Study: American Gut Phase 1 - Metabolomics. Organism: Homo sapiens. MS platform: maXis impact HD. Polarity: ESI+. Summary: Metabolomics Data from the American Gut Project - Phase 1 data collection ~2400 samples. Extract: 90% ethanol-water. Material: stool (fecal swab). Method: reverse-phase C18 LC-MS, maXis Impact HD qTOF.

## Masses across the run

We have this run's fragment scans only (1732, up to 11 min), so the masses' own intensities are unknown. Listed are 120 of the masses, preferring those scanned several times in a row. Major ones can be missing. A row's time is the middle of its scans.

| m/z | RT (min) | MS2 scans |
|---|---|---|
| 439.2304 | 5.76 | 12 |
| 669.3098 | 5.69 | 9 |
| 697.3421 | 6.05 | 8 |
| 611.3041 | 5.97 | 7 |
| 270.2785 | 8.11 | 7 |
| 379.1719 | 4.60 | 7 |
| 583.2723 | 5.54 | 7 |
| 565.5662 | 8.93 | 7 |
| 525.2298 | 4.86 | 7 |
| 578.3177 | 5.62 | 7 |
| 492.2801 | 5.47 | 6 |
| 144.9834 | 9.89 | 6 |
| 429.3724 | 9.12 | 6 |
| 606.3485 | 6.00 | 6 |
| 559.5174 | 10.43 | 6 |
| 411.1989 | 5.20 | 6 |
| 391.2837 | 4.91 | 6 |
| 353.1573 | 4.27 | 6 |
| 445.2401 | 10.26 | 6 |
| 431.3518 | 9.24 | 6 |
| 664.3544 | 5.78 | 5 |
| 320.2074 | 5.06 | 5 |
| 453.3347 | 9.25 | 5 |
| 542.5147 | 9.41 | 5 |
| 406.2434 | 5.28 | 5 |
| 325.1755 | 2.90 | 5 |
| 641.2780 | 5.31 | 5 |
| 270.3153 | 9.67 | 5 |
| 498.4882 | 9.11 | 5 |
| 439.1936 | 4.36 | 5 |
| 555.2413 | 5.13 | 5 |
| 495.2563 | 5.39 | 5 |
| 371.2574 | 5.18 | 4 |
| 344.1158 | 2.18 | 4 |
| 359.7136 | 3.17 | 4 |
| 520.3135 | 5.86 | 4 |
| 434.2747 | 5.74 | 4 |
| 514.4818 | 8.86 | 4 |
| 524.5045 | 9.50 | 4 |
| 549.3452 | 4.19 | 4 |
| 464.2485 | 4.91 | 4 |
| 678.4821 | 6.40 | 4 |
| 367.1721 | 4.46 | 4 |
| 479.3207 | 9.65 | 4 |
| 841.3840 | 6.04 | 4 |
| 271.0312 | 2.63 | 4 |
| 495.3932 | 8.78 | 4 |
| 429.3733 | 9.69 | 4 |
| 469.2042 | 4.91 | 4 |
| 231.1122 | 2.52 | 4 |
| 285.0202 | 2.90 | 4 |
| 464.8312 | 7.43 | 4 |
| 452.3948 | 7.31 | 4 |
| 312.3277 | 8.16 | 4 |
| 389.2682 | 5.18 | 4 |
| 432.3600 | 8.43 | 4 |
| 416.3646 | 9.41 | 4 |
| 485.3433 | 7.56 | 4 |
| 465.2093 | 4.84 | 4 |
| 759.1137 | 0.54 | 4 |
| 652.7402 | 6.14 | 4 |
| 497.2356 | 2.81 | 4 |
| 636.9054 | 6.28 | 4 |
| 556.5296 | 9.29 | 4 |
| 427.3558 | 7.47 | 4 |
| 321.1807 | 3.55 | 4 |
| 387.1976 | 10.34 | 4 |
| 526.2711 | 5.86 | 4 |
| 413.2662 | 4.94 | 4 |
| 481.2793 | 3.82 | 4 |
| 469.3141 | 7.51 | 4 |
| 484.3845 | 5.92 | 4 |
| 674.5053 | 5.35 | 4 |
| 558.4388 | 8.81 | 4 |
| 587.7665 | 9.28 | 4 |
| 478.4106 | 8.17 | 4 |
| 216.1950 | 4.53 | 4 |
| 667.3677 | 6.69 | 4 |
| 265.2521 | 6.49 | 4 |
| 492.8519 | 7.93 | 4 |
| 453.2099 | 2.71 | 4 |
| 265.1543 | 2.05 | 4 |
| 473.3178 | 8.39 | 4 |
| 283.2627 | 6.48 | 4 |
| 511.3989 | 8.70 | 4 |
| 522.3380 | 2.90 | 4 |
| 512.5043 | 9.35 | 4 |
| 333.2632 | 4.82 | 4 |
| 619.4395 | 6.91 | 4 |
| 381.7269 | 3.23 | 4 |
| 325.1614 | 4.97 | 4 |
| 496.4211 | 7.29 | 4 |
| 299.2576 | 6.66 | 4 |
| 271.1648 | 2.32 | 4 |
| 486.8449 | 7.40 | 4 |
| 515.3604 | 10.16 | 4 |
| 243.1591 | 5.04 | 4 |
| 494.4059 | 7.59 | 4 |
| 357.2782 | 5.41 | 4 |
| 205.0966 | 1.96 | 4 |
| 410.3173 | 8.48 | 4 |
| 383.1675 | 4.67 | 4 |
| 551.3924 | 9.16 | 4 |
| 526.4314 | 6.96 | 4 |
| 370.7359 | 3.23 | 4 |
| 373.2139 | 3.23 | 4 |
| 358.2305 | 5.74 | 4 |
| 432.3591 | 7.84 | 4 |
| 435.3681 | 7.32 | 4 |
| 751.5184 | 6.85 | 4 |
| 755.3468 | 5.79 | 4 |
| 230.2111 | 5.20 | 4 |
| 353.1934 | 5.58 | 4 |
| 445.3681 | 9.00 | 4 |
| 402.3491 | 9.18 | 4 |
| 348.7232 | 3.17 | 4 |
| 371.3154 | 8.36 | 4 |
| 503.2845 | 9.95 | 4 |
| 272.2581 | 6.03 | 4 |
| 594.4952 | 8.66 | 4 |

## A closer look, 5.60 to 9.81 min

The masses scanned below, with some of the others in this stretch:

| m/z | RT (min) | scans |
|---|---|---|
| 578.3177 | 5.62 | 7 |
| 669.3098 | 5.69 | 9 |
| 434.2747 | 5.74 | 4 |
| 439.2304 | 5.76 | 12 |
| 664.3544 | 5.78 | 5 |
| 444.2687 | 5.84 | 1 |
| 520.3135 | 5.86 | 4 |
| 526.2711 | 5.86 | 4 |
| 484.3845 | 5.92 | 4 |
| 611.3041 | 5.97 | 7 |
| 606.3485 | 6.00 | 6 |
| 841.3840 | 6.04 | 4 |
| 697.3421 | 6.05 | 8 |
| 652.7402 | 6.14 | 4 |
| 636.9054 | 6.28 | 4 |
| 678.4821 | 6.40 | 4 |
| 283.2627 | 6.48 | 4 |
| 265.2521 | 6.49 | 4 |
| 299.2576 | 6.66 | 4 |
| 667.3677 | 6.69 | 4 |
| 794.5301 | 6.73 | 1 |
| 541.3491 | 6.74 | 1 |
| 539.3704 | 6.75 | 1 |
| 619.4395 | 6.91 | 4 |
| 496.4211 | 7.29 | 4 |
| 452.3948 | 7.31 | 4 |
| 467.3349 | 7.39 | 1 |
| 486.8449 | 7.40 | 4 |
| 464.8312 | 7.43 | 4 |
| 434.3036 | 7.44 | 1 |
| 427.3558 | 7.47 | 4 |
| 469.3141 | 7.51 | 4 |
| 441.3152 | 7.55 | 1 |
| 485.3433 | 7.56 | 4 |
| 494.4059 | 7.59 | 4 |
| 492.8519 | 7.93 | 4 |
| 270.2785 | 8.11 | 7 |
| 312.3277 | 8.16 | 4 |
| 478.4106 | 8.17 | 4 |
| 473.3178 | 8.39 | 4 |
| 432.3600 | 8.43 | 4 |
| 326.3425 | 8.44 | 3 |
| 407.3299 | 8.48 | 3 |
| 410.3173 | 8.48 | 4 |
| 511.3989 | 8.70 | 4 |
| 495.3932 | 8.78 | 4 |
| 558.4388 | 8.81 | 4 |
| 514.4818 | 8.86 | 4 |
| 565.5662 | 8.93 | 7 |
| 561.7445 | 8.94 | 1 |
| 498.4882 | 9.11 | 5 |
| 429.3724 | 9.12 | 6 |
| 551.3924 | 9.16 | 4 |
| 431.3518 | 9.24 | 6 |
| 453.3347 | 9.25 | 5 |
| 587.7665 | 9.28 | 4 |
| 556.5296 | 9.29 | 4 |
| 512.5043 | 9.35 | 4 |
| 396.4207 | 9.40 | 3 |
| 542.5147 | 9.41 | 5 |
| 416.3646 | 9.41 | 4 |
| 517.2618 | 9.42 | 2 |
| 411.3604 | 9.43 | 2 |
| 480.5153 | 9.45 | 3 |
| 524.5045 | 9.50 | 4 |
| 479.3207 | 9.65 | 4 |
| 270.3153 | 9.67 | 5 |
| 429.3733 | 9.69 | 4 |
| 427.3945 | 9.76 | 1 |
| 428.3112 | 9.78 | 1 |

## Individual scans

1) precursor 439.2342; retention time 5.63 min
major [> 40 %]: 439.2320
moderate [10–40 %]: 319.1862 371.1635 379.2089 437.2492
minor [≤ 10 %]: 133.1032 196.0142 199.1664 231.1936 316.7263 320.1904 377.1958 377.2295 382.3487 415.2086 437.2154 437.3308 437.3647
Best ion formula, uncertain: C23H35O8+. This scan alone may not settle the call.

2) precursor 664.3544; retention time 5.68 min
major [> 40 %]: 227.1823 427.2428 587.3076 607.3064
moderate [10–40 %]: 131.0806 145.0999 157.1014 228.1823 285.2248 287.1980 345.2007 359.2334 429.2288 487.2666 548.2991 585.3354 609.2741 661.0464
Best ion formula, uncertain: C31H54NO14+. This scan alone may not settle the call.

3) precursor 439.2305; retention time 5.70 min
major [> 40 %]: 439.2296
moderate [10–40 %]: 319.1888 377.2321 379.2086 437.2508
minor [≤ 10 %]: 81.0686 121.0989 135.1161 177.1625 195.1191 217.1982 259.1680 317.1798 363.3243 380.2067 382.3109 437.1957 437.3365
Neutral losses: C2H4O2 to 379.2086, C6H12O6 to 259.1680. By mass alone: 135.1161 C10H15+. Formula: undetermined. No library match.

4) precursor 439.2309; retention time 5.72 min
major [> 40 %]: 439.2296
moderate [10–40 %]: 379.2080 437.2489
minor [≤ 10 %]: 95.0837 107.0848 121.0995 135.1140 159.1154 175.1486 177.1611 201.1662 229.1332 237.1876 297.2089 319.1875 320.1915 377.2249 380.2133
Best ion formula, uncertain: C21H36NaO8+. This scan alone may not settle the call.

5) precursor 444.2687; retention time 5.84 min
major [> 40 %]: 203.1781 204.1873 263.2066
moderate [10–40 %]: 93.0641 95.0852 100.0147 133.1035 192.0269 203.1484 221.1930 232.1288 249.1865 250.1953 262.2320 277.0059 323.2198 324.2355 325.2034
By mass alone: 95.0852 C7H11+. Formula: undetermined. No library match.

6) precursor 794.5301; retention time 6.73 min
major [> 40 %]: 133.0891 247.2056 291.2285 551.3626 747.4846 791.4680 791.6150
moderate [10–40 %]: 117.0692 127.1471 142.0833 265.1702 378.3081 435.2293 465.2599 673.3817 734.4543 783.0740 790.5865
By mass alone: 127.1471 C9H19+, 117.0692 C9H9+. Formula: undetermined. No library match.

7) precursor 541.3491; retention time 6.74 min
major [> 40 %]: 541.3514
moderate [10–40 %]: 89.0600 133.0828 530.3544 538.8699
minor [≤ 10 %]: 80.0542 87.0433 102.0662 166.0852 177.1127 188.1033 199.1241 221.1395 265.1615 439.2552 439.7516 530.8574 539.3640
By mass alone: 89.0600 C4H9O2+, 87.0433 C4H7O2+. Formula: undetermined. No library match.

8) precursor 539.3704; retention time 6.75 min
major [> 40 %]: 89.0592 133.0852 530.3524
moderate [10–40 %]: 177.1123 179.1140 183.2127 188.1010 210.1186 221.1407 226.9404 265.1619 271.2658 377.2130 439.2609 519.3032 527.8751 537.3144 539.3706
By mass alone: 89.0592 C4H9O2+. Formula: undetermined. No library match.

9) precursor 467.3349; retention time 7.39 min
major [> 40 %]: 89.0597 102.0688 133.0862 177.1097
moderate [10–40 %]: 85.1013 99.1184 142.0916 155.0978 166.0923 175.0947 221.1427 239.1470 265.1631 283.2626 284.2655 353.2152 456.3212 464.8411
Best ion formula, uncertain: C27H47O6+. This scan alone may not settle the call.

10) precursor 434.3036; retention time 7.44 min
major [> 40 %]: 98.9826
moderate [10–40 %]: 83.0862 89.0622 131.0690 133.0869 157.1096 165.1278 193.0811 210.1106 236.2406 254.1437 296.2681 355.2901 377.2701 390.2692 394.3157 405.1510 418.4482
By mass alone: 165.1278 C11H17O+, 83.0862 C6H11+. Formula: undetermined. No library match.

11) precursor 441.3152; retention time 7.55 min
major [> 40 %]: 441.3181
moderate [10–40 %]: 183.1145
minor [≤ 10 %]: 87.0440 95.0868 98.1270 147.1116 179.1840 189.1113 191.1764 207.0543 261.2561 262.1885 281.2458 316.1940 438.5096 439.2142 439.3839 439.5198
By mass alone: 147.1116 C6H15N2O2+, 87.0440 C4H7O2+. Formula: undetermined. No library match.

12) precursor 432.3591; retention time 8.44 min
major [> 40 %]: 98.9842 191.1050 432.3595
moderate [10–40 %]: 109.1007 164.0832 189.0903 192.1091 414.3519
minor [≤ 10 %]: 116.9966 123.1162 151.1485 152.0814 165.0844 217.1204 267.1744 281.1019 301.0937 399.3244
By mass alone: 123.1162 C9H15+, 109.1007 C8H13+. Formula: undetermined. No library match.

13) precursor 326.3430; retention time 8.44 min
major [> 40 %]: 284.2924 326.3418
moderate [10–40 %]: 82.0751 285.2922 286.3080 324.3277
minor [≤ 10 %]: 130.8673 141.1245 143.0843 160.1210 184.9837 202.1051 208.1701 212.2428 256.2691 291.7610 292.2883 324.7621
Ion formula C21H44NO+; adduct and structure open. This scan alone may not settle the call.

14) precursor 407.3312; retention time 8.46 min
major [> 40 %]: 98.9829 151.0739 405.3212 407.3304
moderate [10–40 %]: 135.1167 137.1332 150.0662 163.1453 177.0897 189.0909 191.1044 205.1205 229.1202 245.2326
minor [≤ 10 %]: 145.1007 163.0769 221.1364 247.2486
Best ion formula, uncertain: C22H48O4P+. This scan alone may not settle the call.

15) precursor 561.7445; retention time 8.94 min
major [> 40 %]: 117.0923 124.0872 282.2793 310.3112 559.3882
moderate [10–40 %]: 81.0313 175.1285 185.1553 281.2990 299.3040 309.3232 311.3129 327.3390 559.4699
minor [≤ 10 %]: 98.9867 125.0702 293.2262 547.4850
Formula: undetermined. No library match.

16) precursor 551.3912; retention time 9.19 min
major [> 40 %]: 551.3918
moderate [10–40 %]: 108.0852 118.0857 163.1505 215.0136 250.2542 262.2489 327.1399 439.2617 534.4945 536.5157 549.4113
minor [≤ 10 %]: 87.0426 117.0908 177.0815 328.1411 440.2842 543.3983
Best ion formula, uncertain: C30H56NaO7+. This scan alone may not settle the call.

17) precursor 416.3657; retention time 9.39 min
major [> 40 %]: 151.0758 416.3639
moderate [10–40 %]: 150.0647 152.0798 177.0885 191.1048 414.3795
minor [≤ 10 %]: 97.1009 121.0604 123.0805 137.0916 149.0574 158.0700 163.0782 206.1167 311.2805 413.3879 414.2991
By mass alone: 151.0758 C9H11O2+, 123.0805 C8H11O+, 97.1009 C7H13+. Formula: undetermined. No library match.

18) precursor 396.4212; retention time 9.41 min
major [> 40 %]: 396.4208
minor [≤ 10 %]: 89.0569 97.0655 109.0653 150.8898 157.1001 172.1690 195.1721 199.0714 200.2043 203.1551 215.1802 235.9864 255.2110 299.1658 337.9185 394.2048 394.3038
Best ion formula, uncertain: C26H54NO+. This scan alone may not settle the call.

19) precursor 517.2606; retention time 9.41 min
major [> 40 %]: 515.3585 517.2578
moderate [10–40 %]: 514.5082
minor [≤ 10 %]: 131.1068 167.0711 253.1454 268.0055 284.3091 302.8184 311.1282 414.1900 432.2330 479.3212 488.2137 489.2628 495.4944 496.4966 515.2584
By mass alone: 131.1068 C7H15O2+. Formula: undetermined. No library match.

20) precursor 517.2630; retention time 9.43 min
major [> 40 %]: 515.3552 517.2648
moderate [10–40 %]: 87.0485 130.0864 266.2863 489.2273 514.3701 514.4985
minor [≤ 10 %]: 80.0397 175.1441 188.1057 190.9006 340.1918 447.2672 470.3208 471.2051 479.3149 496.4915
By mass alone: 130.0864 C6H12NO2+. Formula: undetermined. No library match.

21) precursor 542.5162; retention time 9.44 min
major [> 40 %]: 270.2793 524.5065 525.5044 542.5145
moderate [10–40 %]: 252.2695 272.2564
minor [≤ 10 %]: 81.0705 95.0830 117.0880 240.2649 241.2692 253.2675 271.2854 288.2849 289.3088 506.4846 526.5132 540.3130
Ion formula C33H68NO4+; adduct and structure open. This scan alone may not settle the call.

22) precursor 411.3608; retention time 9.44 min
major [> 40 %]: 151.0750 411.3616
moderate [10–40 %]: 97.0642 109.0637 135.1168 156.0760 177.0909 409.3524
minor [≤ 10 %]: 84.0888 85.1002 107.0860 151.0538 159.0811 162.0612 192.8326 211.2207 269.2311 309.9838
Best ion formula, uncertain: C29H47O+. This scan alone may not settle the call.

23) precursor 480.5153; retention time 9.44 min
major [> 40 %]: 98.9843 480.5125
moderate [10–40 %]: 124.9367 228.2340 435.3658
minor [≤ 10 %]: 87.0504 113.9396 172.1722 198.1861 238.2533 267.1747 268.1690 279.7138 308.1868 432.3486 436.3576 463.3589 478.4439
Best ion formula, uncertain: C32H66NO+. This scan alone may not settle the call.

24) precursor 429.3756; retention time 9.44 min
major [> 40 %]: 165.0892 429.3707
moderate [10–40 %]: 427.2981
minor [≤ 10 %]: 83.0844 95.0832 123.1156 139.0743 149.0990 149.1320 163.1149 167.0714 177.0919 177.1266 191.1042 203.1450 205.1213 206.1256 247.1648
Ion formula C29H49O2+; adduct and structure open. This scan alone may not settle the call.

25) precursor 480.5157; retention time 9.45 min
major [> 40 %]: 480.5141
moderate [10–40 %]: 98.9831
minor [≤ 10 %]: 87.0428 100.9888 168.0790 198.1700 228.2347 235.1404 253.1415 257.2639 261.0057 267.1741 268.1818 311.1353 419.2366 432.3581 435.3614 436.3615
Best ion formula, uncertain: C32H66NO+. This scan alone may not settle the call.

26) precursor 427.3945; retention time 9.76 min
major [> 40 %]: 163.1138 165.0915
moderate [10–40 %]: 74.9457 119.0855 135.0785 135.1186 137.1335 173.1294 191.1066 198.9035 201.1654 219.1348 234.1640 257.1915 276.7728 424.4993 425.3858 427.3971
By mass alone: 165.0915 C10H13O2+, 119.0855 C9H11+. Formula: undetermined. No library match.

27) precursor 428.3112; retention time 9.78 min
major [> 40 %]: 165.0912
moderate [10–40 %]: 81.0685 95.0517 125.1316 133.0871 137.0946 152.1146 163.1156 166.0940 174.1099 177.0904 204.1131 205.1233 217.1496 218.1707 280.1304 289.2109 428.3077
By mass alone: 125.1316 C9H17+. Formula: undetermined. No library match.

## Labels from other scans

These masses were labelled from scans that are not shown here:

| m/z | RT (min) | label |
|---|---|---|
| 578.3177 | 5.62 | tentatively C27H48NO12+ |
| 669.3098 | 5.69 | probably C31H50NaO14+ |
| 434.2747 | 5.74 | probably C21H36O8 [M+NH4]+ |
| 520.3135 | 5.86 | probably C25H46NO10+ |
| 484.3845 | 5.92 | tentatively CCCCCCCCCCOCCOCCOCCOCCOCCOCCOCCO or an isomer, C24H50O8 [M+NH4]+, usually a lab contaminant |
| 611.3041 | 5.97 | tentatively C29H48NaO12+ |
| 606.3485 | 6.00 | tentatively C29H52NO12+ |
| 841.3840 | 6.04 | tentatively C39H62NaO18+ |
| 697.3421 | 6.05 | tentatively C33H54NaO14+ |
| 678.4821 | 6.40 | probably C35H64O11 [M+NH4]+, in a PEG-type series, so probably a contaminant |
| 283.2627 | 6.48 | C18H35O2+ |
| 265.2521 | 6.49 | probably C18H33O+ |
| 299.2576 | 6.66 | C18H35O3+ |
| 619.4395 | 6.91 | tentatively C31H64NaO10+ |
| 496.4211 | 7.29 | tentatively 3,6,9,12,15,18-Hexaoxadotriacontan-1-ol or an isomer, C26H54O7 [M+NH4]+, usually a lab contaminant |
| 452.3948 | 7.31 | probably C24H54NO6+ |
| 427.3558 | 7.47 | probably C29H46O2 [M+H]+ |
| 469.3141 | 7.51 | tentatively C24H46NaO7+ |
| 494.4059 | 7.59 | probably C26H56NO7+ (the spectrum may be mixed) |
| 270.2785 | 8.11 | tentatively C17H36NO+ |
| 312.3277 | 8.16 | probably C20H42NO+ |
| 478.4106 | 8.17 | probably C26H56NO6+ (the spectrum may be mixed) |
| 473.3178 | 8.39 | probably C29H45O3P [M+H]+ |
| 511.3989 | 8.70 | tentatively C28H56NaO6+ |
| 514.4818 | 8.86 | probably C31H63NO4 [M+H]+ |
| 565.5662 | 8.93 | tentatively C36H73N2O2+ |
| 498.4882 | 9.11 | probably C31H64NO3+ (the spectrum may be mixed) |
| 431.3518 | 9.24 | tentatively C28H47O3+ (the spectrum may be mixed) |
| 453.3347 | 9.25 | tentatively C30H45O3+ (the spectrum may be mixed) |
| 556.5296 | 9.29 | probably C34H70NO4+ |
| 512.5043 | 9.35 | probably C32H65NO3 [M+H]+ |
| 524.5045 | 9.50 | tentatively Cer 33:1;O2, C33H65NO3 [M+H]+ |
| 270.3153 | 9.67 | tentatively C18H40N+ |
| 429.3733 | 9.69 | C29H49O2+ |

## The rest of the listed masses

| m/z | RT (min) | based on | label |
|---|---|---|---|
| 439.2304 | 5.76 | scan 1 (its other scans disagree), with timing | tentatively C23H35O8+, though it may just be [M+Na]+ of the molecule that gives 434.2747 (C21H36O8) |
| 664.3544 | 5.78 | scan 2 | tentatively C31H54NO14+ |
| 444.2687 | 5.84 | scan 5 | no label |
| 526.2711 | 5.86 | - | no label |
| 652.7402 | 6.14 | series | probably an ethoxylated polymer, in a series with steps of C2H4O |
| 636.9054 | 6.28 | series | probably an ethoxylated polymer, in a series with steps of C2H4O |
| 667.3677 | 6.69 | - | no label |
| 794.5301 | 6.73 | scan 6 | no label |
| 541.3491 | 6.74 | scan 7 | no label |
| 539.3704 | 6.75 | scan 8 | no label |
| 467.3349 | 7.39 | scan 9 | tentatively C27H47O6+ |
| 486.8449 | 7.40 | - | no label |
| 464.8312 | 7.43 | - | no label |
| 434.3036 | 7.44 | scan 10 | no label |
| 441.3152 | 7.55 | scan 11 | no label |
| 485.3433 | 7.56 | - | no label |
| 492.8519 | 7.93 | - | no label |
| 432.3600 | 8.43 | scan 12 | no label |
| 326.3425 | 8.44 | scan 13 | probably C21H44NO+ |
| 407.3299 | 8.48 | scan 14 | tentatively C22H48O4P+ |
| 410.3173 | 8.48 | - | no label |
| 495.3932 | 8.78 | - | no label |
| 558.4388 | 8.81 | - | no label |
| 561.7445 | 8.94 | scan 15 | no label |
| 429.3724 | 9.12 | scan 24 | probably C29H49O2+ |
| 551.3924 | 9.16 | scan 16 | tentatively C30H56NaO7+ |
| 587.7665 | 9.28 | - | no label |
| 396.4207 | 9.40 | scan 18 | tentatively C26H54NO+ |
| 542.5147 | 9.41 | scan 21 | probably C33H68NO4+ |
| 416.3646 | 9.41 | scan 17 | no label |
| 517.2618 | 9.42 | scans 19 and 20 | no label |
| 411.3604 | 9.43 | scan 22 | tentatively C29H47O+ |
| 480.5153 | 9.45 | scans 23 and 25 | tentatively C32H66NO+ |
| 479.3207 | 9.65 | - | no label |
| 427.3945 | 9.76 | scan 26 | no label |
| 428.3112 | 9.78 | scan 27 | no label |